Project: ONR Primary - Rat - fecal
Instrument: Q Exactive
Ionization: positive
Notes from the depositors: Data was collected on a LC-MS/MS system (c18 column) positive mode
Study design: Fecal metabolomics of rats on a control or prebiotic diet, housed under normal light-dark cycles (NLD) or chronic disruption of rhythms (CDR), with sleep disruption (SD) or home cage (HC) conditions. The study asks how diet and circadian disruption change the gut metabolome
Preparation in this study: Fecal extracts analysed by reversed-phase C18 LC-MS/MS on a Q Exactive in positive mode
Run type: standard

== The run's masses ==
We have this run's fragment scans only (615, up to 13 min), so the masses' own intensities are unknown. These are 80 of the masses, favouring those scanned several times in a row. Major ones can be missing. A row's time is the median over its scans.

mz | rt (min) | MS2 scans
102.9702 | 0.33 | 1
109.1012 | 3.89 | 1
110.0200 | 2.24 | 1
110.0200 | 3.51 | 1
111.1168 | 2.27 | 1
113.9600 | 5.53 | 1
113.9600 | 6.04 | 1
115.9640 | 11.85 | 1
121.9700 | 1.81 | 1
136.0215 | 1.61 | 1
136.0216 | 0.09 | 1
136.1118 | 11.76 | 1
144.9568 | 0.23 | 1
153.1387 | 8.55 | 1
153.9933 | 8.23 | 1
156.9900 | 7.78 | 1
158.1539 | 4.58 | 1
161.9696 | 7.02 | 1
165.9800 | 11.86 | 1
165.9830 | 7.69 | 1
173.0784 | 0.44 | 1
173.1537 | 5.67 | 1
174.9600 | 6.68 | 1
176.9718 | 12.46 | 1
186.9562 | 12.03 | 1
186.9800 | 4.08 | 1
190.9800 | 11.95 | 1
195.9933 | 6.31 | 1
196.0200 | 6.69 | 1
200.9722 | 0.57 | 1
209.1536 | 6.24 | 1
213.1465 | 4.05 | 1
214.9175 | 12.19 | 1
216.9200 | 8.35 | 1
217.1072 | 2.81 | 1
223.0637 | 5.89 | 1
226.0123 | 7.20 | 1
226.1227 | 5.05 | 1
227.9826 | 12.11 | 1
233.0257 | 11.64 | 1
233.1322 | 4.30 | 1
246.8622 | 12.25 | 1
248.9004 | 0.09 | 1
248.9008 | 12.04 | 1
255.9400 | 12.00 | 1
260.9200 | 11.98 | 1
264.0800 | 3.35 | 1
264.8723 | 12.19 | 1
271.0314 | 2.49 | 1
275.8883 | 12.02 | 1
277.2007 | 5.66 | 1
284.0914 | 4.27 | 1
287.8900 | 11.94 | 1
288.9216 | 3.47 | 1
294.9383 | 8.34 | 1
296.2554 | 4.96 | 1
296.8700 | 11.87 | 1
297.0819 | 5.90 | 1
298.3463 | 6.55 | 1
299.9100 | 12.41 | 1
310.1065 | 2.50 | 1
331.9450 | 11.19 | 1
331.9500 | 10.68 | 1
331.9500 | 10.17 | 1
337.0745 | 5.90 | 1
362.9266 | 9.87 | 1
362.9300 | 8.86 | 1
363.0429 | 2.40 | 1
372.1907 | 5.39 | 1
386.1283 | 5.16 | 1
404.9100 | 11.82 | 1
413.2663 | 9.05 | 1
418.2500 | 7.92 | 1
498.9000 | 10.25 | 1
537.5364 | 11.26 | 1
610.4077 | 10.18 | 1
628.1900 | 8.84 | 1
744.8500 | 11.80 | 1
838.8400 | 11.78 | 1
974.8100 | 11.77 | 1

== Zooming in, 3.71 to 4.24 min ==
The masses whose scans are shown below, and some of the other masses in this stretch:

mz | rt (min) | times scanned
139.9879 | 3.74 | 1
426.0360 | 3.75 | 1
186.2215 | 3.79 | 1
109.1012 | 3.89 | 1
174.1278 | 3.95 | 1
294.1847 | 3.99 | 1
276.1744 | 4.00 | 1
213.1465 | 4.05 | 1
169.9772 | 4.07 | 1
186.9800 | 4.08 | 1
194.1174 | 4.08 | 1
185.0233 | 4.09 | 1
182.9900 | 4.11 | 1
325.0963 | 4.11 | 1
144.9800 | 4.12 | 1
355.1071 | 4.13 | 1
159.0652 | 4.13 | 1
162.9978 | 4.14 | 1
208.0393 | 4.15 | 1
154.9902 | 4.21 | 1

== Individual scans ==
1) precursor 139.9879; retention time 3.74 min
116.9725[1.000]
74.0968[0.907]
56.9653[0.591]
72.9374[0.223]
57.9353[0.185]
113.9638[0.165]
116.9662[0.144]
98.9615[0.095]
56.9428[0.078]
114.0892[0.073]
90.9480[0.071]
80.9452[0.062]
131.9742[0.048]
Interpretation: Reads as inorganic or metal-containing ion.

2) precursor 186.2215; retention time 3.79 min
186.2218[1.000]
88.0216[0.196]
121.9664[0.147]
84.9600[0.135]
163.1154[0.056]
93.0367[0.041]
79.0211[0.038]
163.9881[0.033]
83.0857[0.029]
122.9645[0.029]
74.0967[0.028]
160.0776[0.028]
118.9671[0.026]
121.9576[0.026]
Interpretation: Tentative composition C12H28N+.

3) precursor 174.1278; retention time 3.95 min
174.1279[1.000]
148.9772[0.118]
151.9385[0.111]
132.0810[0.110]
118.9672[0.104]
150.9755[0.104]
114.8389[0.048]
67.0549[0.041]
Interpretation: Reads as inorganic or metal-containing ion.

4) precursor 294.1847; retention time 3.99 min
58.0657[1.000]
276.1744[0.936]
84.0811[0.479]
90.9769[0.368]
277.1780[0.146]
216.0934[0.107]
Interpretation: [M+H]+ of C20H23NO; best candidate, uncertain: E-10-Hydroxyamitriptyline, CN(C)CCC=C1c2ccccc2CC(O)c2ccccc21. Likely class: Dibenzocycloheptenes.
Ranked candidates for C20H23NO [M+H]+:
- E-10-Hydroxyamitriptyline, CN(C)CCC=C1c2ccccc2CC(O)c2ccccc21 (69%)
- CN(C)CCCC1(O)c2ccccc2C=Cc2ccccc21 (7%)
- something else (24%)
Peaks:
- 276.1744 C20H22N+
- 216.0934 C17H12+•
- 84.0811 C5H10N+
- 58.0657 C3H8N+

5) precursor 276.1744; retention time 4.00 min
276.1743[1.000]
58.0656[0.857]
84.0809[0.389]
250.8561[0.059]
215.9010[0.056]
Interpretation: Appears at about the same time as scan 4, and together they fit one molecule, C20H23NO, as [M+H]+ there and [M+H-H2O]+ here. The ion is then C20H22N+.
Peaks:
- 276.1743 C20H22N+ (precursor)
- 84.0809 C5H10N+
- 58.0656 C3H8N+

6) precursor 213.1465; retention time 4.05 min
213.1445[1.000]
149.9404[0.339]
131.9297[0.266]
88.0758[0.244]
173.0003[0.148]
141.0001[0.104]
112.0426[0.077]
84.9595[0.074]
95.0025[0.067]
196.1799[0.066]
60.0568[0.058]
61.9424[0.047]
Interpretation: Reads as inorganic or metal-containing ion. A better scan would help confirm this.

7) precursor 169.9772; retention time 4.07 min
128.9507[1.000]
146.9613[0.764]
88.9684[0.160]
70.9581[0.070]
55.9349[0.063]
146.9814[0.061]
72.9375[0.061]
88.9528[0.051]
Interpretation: Reads as inorganic or metal-containing ion.

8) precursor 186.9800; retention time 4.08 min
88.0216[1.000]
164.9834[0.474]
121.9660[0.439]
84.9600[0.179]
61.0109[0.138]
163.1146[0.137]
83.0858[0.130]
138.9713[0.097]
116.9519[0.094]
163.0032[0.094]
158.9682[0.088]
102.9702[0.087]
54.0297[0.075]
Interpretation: Reads as inorganic or metal-containing ion. A better scan would help confirm this.

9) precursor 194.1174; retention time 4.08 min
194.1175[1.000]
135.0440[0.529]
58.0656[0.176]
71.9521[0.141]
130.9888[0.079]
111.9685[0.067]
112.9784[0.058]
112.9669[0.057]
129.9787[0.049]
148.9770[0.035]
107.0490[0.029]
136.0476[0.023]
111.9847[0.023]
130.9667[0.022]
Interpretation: C11H16NO2+; most likely C11H16NO2 as [M]+. No structure assigned.
Ranked candidates for C11H16NO2 [M]+:
- (4-carboxyphenyl)methyl-trimethylazanium, C[N+](C)(C)Cc1ccc(C(=O)O)cc1 (48%)
- (3-carboxyphenyl)methyl-trimethylazanium, C[N+](C)(C)Cc1cccc(C(=O)O)c1 (3%)
- something else (49%)
Peaks:
- 194.1175 C11H16NO2+ (precursor)
- 135.0440 C8H7O2+
- 107.0490 C7H7O+
- 58.0656 C3H8N+

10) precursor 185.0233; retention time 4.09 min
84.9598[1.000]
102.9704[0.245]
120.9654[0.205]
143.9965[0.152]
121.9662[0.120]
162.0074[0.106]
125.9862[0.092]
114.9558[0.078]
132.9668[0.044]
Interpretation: Reads as inorganic or metal-containing ion.

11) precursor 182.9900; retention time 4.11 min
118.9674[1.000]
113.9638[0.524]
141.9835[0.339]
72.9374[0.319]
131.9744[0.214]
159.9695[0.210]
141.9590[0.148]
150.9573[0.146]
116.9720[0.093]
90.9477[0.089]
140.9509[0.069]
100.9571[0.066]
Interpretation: Reads as inorganic or metal-containing ion.

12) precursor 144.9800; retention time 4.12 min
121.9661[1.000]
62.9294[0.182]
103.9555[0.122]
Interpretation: Reads as inorganic or metal-containing ion. A better scan would help confirm this.

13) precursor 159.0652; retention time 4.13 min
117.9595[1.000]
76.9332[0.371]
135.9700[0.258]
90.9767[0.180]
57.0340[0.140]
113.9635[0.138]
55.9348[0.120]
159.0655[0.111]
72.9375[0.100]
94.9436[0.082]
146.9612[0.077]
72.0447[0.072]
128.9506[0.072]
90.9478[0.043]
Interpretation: Tentative composition C7H11O4+. A better scan would help confirm this. Some main peaks are unassigned, so the spectrum may be mixed.

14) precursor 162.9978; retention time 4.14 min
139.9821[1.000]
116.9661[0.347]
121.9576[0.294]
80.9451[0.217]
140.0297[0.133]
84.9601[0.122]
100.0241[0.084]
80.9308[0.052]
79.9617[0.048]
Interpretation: Reads as inorganic or metal-containing ion.

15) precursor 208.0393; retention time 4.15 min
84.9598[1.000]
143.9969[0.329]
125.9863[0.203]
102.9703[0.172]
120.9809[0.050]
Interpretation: Likely calcium adduct ion: CaC7H10N3O2+.

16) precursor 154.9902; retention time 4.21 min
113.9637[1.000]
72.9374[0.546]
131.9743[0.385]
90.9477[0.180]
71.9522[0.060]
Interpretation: Reads as inorganic or metal-containing ion.

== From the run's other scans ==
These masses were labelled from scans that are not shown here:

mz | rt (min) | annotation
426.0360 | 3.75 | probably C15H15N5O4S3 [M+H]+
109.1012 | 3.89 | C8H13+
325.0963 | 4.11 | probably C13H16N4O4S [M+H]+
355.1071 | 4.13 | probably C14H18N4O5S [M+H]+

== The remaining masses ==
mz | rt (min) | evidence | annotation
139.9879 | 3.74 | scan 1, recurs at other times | probably an inorganic or metal-containing ion (perhaps background, or a peak's tail)
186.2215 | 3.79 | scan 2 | tentatively C12H28N+
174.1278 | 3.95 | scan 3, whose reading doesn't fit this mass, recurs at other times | not assigned (perhaps background, or a peak's tail)
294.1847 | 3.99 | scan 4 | tentatively E-10-Hydroxyamitriptyline, C20H23NO [M+H]+
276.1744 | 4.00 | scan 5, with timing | probably [M+H-H2O]+ of the molecule that gives 294.1847 (tentatively E-10-Hydroxyamitriptyline)
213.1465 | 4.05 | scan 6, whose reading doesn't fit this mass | not assigned
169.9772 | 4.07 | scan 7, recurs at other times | probably an inorganic or metal-containing ion (perhaps background, or a peak's tail)
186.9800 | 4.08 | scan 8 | probably an inorganic or metal-containing ion
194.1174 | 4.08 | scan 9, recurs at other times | probably C11H16NO2 [M]+ (perhaps background, or a peak's tail)
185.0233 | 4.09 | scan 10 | probably an inorganic or metal-containing ion
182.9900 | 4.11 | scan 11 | probably an inorganic or metal-containing ion
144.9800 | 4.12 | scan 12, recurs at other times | probably an inorganic or metal-containing ion (perhaps background, or a peak's tail)
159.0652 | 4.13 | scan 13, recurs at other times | tentatively C7H11O4+ (the spectrum may be mixed) (perhaps background, or a peak's tail)
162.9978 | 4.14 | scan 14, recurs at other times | probably an inorganic or metal-containing ion (perhaps background, or a peak's tail)
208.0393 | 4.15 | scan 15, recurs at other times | probably a calcium adduct ion (perhaps background, or a peak's tail)
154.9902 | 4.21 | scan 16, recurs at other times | probably an inorganic or metal-containing ion (perhaps background, or a peak's tail)

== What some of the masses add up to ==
- At 3.99 min, 2 masses probably come from one molecule, tentatively E-10-Hydroxyamitriptyline (C20H23NO): 294.1847 [M+H]+ and 276.1744 [M+H-H2O]+.